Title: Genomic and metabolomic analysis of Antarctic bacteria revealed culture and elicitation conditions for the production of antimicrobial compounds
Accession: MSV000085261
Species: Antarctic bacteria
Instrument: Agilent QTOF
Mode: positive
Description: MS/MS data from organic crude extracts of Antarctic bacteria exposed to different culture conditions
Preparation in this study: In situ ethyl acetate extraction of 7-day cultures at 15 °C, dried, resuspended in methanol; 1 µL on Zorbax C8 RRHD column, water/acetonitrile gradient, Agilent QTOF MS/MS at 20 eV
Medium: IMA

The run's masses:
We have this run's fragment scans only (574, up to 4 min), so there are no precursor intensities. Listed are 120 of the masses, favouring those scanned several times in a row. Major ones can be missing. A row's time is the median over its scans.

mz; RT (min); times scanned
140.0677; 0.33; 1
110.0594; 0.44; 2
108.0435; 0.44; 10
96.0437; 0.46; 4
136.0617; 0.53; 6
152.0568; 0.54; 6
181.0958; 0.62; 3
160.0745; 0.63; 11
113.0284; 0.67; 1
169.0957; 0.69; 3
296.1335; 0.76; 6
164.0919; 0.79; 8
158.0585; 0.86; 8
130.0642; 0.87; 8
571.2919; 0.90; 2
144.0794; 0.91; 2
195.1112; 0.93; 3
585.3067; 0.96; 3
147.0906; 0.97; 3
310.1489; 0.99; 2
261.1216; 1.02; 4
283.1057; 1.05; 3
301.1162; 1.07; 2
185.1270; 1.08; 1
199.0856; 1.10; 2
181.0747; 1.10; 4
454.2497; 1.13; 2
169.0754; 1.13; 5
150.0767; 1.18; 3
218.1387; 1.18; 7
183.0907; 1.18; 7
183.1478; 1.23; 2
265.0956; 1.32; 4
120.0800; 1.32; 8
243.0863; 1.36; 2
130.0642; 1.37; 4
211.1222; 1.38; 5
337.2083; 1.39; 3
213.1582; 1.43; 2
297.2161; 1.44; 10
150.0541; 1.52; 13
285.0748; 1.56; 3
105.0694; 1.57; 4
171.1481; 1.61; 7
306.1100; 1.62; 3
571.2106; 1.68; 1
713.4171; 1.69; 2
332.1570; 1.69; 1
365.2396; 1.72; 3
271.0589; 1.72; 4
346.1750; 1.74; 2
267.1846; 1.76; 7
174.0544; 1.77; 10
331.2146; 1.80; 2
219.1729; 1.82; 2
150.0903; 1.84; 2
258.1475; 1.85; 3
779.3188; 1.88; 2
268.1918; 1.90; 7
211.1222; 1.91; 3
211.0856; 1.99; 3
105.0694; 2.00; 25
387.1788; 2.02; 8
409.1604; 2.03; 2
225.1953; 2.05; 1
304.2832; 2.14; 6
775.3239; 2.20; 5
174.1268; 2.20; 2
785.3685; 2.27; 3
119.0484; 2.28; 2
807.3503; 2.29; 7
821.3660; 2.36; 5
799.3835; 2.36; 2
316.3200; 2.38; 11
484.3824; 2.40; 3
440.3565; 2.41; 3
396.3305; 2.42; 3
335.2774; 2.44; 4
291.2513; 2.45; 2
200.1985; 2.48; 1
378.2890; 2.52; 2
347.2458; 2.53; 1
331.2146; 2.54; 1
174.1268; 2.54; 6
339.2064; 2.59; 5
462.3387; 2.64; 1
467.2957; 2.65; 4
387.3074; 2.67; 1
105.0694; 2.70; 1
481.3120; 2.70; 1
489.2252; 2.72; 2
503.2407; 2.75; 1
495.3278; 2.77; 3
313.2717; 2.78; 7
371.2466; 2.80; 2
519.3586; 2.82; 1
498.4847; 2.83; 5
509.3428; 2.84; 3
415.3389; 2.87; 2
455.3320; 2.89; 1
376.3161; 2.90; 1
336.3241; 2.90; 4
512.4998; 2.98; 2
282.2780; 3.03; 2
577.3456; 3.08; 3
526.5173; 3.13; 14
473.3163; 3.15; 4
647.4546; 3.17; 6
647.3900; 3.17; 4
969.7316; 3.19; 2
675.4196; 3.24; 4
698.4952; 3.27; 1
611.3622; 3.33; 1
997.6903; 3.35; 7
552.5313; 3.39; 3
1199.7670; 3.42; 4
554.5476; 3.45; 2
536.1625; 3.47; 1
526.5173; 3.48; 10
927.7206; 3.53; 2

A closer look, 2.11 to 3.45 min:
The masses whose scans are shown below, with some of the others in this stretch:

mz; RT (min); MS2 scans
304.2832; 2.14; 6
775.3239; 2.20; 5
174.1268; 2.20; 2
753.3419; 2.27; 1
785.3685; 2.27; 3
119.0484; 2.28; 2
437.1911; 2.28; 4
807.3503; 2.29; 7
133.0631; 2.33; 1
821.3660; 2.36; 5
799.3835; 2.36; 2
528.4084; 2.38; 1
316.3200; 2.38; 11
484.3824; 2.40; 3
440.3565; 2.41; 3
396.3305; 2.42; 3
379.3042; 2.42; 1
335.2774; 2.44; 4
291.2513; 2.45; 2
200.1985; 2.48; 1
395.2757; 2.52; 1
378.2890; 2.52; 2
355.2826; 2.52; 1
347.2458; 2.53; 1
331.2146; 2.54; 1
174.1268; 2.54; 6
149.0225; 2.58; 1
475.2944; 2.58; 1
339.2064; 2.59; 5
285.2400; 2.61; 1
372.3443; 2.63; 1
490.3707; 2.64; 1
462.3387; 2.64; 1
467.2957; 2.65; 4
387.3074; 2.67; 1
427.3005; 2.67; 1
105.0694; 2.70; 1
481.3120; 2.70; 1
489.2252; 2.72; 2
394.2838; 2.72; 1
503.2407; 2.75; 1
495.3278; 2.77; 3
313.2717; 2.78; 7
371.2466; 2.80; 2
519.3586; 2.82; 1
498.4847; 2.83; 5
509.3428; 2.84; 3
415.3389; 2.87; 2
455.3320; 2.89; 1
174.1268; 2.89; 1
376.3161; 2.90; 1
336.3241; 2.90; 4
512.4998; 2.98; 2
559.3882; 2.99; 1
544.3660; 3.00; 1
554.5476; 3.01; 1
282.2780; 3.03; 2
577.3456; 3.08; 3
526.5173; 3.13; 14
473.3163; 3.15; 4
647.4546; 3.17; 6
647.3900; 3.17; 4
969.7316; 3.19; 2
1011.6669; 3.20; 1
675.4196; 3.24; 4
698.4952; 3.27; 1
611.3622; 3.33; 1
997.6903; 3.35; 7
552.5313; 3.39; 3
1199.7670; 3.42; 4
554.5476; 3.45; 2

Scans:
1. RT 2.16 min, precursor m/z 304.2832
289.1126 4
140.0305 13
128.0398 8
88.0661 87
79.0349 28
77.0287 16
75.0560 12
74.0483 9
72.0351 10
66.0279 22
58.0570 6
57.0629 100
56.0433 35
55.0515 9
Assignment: Ion formula probably C17H38NO3+. Another ion of the same compound would help confirm this. Some main peaks are unassigned, so the spectrum may be mixed.

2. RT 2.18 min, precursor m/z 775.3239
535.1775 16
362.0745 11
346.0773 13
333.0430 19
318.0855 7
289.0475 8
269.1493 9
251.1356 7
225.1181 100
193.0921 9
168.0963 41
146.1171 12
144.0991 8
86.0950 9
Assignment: Fragments with one fitting formula: 86.0950 C5H12N+.

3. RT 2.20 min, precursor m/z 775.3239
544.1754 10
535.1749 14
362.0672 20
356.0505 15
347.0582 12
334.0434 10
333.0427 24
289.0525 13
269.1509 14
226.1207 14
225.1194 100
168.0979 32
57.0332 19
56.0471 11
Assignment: Fragments with one fitting formula: 57.0332 C3H5O+.

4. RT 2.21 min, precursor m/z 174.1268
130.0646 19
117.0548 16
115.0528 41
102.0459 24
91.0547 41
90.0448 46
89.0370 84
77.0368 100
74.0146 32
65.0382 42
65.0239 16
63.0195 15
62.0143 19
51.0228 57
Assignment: [M+H]+ of C12H15N; best candidate, uncertain: 2,2,4-Trimethyl-1,2-dihydroquinoline, CC1=CC(C)(C)Nc2ccccc21.
Assigned peaks:
130.0646 C9H8N+
115.0528 C9H7+
91.0547 C7H7+
89.0370 C7H5+
77.0368 C6H5+
65.0382 C5H5+
51.0228 C4H3+
Structure candidates for C12H15N [M+H]+, most likely first:
2,2,4-Trimethyl-1,2-dihydroquinoline, CC1=CC(C)(C)Nc2ccccc21 (55%)
none of these (45%)

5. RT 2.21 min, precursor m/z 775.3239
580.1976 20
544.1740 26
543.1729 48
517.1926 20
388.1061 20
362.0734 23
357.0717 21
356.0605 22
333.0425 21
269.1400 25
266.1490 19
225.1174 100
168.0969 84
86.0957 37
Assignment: Fragments with one fitting formula: 86.0957 C5H12N+. Possible markers: 86.0957 (leucine or isoleucine immonium).

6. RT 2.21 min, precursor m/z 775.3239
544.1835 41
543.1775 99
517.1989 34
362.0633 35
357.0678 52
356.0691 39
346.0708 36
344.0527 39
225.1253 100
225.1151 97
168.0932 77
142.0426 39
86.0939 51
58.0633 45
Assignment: Fragments with one fitting formula: 58.0633 C3H8N+.

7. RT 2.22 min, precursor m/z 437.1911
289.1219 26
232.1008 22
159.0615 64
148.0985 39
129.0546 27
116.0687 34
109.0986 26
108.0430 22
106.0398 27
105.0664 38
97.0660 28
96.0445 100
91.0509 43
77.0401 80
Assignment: Ion formula probably C24H30NaO6+. This scan alone may not settle the call.

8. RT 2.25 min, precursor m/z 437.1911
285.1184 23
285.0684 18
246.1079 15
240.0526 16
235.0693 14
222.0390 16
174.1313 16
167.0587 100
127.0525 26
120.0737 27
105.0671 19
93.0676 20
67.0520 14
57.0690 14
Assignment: Ion formula probably C24H30NaO6+. This scan alone may not settle the call. Some main peaks are unassigned, so the spectrum may be mixed.

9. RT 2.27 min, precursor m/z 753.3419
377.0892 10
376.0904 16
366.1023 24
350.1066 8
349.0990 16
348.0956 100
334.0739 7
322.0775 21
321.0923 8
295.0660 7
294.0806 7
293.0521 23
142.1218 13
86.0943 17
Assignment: Not annotated.

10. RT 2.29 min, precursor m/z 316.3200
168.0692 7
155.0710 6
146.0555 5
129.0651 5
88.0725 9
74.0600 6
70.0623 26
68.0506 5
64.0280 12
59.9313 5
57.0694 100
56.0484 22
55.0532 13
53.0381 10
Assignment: Tentatively 2-[2-hydroxyethyl(pentadecyl)amino]ethanol, CCCCCCCCCCCCCCCN(CCO)CCO or a related isomer (C19H41NO2, [M+H]+). Class: Organonitrogen compounds.
Assigned peaks:
74.0600 C3H8NO+
68.0506 C4H6N+
57.0694 C4H9+
56.0484 C3H6N+
55.0532 C4H7+
53.0381 C4H5+

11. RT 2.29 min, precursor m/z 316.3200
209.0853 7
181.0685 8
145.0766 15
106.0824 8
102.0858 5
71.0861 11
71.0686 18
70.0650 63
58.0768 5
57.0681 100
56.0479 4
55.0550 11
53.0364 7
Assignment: Tentatively 2-[2-hydroxyethyl(pentadecyl)amino]ethanol, CCCCCCCCCCCCCCCN(CCO)CCO or a related isomer (C19H41NO2, [M+H]+). This scan alone may not settle the call.
Assigned peaks:
71.0861 C5H11+
70.0650 C4H8N+
57.0681 C4H9+
55.0550 C4H7+

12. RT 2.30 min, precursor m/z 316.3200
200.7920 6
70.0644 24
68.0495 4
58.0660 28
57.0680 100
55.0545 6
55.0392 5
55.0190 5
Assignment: The ion is C19H42NO2+. Some main peaks are unassigned, so the spectrum may be mixed.

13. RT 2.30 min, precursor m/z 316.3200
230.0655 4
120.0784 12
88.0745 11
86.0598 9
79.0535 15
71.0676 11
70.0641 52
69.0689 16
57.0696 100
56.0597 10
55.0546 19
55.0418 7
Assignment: Ion C19H42NO2+, likely [M+H]+ of C19H41NO2; structure open.
Assigned peaks:
88.0745 C4H10NO+
86.0598 C4H8NO+
79.0535 C6H7+
70.0641 C4H8N+
69.0689 C5H9+
57.0696 C4H9+
55.0546 C4H7+
Structure candidates for C19H41NO2 [M+H]+, most likely first:
2-[2-hydroxyethyl(pentadecyl)amino]ethanol, CCCCCCCCCCCCCCCN(CCO)CCO (10%)
none of these (90%)

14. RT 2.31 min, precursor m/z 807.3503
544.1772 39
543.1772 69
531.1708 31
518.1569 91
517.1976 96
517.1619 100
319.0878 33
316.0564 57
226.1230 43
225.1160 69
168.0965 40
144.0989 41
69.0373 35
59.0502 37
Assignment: Fragments with one fitting formula: 59.0502 C3H7O+.

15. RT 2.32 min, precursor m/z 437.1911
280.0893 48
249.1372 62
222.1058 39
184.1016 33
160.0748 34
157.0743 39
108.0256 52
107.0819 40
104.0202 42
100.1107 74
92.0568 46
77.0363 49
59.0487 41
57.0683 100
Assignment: Ion formula probably C24H30NaO6+. This scan alone may not settle the call. Some main peaks are unassigned, so the spectrum may be mixed.

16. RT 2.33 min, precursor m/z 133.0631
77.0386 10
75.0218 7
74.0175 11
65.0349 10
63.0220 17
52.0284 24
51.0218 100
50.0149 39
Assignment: Ranked ion formulas (unconfirmed): C9H9O+ 0.60. Assuming C9H9O+: fragments: 77.0386 C6H5+, 63.0220 C5H3+, 51.0218 C4H3+.

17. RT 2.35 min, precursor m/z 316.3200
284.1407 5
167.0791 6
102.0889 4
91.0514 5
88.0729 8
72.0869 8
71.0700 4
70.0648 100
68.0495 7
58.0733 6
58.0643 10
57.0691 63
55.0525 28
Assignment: Tentatively 2-[2-hydroxyethyl(pentadecyl)amino]ethanol, CCCCCCCCCCCCCCCN(CCO)CCO or a related isomer (C19H41NO2, [M+H]+). Class: Organonitrogen compounds.
Assigned peaks:
70.0648 C4H8N+
68.0495 C4H6N+
58.0643 C3H8N+
57.0691 C4H9+
55.0525 C4H7+

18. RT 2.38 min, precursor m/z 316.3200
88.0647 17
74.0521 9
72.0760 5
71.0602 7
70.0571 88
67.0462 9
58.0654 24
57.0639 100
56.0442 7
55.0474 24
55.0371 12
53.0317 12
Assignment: The ion is C19H42NO2+. This scan alone may not settle the call. Some main peaks are unassigned, so the spectrum may be mixed.

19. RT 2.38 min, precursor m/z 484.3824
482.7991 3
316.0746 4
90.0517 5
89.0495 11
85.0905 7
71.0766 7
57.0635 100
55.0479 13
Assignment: The ion is C24H54NO8+. This scan alone may not settle the call. Some main peaks are unassigned, so the spectrum may be mixed.

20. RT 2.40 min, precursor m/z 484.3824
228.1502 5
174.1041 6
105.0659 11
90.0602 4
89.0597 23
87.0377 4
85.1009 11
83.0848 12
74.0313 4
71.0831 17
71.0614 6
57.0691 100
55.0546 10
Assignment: Ion C24H54NO8+, likely [M+NH4]+ of C24H50O8; structure open. Class: Organooxygen compounds.
Assigned peaks:
89.0597 C4H9O2+
85.1009 C6H13+
83.0848 C6H11+
57.0691 C4H9+
55.0546 C4H7+
Structure candidates for C24H50O8 [M+NH4]+, most likely first:
CCCCCCCCCCOCCOCCOCCOCCOCCOCCOCCO (50%)
CC(C)CCCCCCCOCCOCCOCCOCCOCCOCCOCCO (5%)
CCCCCCCCOCCOCCOCCOCCOCCOCCOCCOCC (4%)
none of these (41%)

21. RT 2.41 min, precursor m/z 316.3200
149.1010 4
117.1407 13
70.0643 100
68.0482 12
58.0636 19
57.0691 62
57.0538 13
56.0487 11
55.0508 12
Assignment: Tentatively 2-[2-hydroxyethyl(pentadecyl)amino]ethanol, CCCCCCCCCCCCCCCN(CCO)CCO or a related isomer (C19H41NO2, [M+H]+). Class: Organonitrogen compounds.
Assigned peaks:
70.0643 C4H8N+
68.0482 C4H6N+
58.0636 C3H8N+
57.0691 C4H9+
56.0487 C3H6N+

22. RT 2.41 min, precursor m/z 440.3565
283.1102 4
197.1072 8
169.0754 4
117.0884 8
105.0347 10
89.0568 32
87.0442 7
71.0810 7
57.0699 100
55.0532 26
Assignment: Ion C22H50NO7+, likely [M+NH4]+ of C22H46O7; structure open.
Assigned peaks:
105.0347 C7H5O+
87.0442 C4H7O2+
57.0699 C4H9+
55.0532 C4H7+
Structure candidates for C22H46O7 [M+NH4]+, most likely first:
CCCCCCCCCCOCCOCCOCCOCCOCCOCCO (50%)
none of these (50%)

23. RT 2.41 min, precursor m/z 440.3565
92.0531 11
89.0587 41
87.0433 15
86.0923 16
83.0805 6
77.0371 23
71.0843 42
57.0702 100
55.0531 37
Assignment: Ion C22H50NO7+, likely [M+NH4]+ of C22H46O7; structure open. Class: Organooxygen compounds.
Assigned peaks:
89.0587 C4H9O2+
87.0433 C4H7O2+
77.0371 C6H5+
71.0843 C5H11+
57.0702 C4H9+
55.0531 C4H7+
Structure candidates for C22H46O7 [M+NH4]+, most likely first:
CCCCCCCCCCOCCOCCOCCOCCOCCOCCO (50%)
none of these (50%)

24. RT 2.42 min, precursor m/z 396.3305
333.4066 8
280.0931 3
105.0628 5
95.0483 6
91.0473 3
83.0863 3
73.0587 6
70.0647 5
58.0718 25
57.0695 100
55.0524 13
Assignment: Ion C20H46NO6+, likely [M+NH4]+ of C20H42O6; structure open. This scan alone may not settle the call.
Assigned peaks:
95.0483 C6H7O+
57.0695 C4H9+
Structure candidates for C20H42O6 [M+NH4]+, most likely first:
2-[2-[2-[2-(2-decoxyethoxy)ethoxy]ethoxy]ethoxy]ethanol, CCCCCCCCCCOCCOCCOCCOCCOCCO (27%)
2-[2-[12-[2-(2-hydroxyethoxy)ethoxy]dodecoxy]ethoxy]ethanol, OCCOCCOCCCCCCCCCCCCOCCOCCO (6%)
none of these (67%)

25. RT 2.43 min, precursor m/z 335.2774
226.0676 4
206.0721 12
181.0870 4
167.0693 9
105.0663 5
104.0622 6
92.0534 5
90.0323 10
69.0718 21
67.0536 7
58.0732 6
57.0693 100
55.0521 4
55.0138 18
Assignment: Ion C18H39O5+, likely [M+H]+ of C18H38O5; structure open. Class: Organooxygen compounds. This scan alone may not settle the call.
Assigned peaks:
67.0536 C5H7+
57.0693 C4H9+
Structure candidates for C18H38O5 [M+H]+, most likely first:
2-[2-[2-(2-decoxyethoxy)ethoxy]ethoxy]ethanol, CCCCCCCCCCOCCOCCOCCOCCO (42%)
2-[2-[2-[2-(3-methylnonoxy)ethoxy]ethoxy]ethoxy]ethanol, CCCCCCC(C)CCOCCOCCOCCOCCO (5%)
none of these (53%)

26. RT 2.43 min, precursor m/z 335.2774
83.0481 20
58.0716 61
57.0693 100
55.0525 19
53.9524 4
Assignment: Ion C18H39O5+, likely [M+H]+ of C18H38O5; structure open. Class: Organooxygen compounds. This scan alone may not settle the call.
Assigned peaks:
83.0481 C5H7O+
57.0693 C4H9+
55.0525 C4H7+
Structure candidates for C18H38O5 [M+H]+, most likely first:
2-[2-[2-(2-decoxyethoxy)ethoxy]ethoxy]ethanol, CCCCCCCCCCOCCOCCOCCOCCO (42%)
2-[2-[2-[2-(3-methylnonoxy)ethoxy]ethoxy]ethoxy]ethanol, CCCCCCC(C)CCOCCOCCOCCOCCO (5%)
none of these (53%)

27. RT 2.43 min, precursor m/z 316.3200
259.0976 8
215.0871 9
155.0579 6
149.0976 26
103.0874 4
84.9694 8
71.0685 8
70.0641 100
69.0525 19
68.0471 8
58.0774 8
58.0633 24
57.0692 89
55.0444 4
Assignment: The ion is C19H42NO2+. This scan alone may not settle the call.
Assigned peaks:
57.0692 C4H9+

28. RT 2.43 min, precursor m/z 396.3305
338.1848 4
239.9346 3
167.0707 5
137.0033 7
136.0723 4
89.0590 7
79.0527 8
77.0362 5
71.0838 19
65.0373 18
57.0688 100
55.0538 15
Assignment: Ion formula probably C20H46NO6+.
Assigned peaks:
89.0590 C4H9O2+
79.0527 C6H7+
71.0838 C5H11+
65.0373 C5H5+
57.0688 C4H9+
55.0538 C4H7+
Structure candidates for C20H42O6 [M+NH4]+, most likely first:
2-[2-[2-[2-(2-decoxyethoxy)ethoxy]ethoxy]ethoxy]ethanol, CCCCCCCCCCOCCOCCOCCOCCOCCO (16%)
CCCCC(CC)CCCOCCOCCOCCOCCOCCO (6%)
CCCCCCC(C)CCOCCOCCOCCOCCOCCO (4%)
none of these (74%)

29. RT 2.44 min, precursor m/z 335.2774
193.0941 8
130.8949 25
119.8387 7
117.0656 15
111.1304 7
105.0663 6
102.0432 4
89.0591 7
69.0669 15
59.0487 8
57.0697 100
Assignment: Ion C18H39O5+, likely [M+H]+ of C18H38O5; structure open. This scan alone may not settle the call.
Assigned peaks:
59.0487 C3H7O+
57.0697 C4H9+
Structure candidates for C18H38O5 [M+H]+, most likely first:
2-[2-[2-(2-decoxyethoxy)ethoxy]ethoxy]ethanol, CCCCCCCCCCOCCOCCOCCOCCO (42%)
2-[2-[2-[2-(3-methylnonoxy)ethoxy]ethoxy]ethoxy]ethanol, CCCCCCC(C)CCOCCOCCOCCOCCO (5%)
none of these (53%)

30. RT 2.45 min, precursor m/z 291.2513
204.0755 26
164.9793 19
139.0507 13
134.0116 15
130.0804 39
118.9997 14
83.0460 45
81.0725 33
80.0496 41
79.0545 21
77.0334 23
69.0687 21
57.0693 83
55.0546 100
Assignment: Ion formula probably C16H35O4+. This scan alone may not settle the call. Some main peaks are unassigned, so the spectrum may be mixed.

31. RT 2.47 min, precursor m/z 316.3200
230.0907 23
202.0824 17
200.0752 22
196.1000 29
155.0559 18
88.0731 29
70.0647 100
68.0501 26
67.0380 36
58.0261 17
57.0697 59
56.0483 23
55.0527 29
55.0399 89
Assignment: Ion formula probably C19H42NO2+.
Assigned peaks:
70.0647 C4H8N+
68.0501 C4H6N+
57.0697 C4H9+
56.0483 C3H6N+
55.0527 C4H7+
Structure candidates for C19H38O2 [M+NH4]+, most likely first:
Methyl stearate, CCCCCCCCCCCCCCCCCC(=O)OC (23%)
Isopropyl palmitate, CCCCCCCCCCCCCCCC(=O)OC(C)C (10%)
hexyl tridecanoate, CCCCCCCCCCCCC(=O)OCCCCCC (7%)
octyl undecanoate, CCCCCCCCCCC(=O)OCCCCCCCC (6%)
decyl nonanoate, CCCCCCCCCCOC(=O)CCCCCCCC (3%)
none of these (51%)

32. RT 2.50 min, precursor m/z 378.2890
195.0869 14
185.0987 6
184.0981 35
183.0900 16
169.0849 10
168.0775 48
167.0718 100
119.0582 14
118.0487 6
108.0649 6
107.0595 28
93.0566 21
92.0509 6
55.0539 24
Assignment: Fragments with one fitting formula: 118.0487 C4H8NO3+, 55.0539 C4H7+.

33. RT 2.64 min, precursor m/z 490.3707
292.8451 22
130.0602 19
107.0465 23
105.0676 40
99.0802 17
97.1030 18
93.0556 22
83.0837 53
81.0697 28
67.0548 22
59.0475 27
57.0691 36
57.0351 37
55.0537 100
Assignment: Ion formula probably C24H53NNaO7+. Another ion of the same compound would help confirm this.
Assigned peaks:
99.0802 C6H11O+
93.0556 C3H9O3+
83.0837 C6H11+
81.0697 C6H9+
67.0548 C5H7+
59.0475 C3H7O+
57.0691 C4H9+
55.0537 C4H7+

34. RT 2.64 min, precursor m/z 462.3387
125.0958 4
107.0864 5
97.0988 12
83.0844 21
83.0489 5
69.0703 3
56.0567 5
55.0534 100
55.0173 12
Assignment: Fragments with one fitting formula: 107.0864 C8H11+, 83.0844 C6H11+, 55.0534 C4H7+, 55.0173 C3H3O+. Ranked ion formulas (unconfirmed): C24H48NO7+ 0.39; C31H44NO2+ 0.09.

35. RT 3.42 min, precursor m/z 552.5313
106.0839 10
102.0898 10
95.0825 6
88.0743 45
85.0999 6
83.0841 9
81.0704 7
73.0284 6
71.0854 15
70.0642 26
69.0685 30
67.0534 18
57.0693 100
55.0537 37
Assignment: Ion formula probably C35H70NO3+. The call may need more than this one scan.
Assigned peaks:
102.0898 C5H12NO+
88.0743 C4H10NO+
85.0999 C6H13+
83.0841 C6H11+
81.0704 C6H9+
73.0284 C3H5O2+
71.0854 C5H11+
70.0642 C4H8N+
69.0685 C5H9+
67.0534 C5H7+
57.0693 C4H9+
55.0537 C4H7+

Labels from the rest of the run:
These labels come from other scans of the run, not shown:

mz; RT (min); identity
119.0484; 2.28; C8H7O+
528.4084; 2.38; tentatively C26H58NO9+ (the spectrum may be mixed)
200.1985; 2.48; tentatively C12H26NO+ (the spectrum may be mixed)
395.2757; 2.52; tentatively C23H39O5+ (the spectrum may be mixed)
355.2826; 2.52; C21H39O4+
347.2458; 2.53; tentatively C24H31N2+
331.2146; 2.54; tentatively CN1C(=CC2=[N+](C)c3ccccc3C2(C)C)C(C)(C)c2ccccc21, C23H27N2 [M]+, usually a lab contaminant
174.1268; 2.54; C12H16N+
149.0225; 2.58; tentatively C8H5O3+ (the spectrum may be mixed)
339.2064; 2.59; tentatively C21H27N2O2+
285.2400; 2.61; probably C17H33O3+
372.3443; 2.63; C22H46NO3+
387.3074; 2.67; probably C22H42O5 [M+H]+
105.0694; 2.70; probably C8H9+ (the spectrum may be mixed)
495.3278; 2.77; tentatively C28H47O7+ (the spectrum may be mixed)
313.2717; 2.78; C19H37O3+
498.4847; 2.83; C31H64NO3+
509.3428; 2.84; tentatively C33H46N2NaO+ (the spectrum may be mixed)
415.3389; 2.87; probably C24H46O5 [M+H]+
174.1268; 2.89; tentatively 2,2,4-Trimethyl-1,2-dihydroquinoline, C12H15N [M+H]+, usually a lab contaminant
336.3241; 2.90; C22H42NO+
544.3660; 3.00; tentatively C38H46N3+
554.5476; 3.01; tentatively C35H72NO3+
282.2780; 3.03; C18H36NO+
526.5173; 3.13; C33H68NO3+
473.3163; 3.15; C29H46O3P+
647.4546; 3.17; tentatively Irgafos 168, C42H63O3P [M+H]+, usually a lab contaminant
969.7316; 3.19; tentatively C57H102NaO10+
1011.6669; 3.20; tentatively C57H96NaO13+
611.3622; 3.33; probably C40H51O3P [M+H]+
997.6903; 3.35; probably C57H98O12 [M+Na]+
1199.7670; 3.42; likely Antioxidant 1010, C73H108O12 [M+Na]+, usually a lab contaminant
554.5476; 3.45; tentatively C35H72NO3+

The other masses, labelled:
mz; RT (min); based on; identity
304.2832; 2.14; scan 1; tentatively C17H38NO3+ (the spectrum may be mixed)
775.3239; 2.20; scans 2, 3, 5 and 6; unlabelled
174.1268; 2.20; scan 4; tentatively 2,2,4-Trimethyl-1,2-dihydroquinoline, C12H15N [M+H]+, usually a lab contaminant
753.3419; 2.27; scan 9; unlabelled
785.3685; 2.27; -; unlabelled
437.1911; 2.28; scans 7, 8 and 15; tentatively C24H30NaO6+
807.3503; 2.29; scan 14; unlabelled
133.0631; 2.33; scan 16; unlabelled
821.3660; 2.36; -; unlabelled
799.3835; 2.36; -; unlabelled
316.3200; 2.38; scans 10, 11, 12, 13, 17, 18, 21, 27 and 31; tentatively 2-[2-hydroxyethyl(pentadecyl)amino]ethanol or an isomer, C19H41NO2 [M+H]+, usually a lab contaminant
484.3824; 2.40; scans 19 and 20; probably C24H50O8 [M+NH4]+
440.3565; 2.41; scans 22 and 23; probably C22H46O7 [M+NH4]+
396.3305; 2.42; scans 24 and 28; probably C20H42O6 [M+NH4]+
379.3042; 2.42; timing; probably [M+H]+ of the molecule that gives 396.3305 (C20H42O6)
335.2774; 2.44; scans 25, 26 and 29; probably C18H38O5 [M+H]+
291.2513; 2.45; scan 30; tentatively C16H35O4+ (the spectrum may be mixed)
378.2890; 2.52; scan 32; unlabelled
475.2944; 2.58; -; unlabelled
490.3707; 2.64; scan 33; tentatively C24H53NNaO7+
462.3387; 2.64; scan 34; unlabelled
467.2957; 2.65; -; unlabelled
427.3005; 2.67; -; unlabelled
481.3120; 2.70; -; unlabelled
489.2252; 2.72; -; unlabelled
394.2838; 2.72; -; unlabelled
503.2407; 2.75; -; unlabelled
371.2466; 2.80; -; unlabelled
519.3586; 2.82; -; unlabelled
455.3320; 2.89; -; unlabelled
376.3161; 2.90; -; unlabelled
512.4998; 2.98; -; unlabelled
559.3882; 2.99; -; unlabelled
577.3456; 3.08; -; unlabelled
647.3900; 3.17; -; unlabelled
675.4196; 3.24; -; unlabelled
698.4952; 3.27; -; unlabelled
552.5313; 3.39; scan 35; tentatively C35H70NO3+

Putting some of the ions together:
- At 2.42 min, 2 masses probably come from one molecule, C20H42O6: 396.3305 [M+NH4]+ and 379.3042 [M+H]+.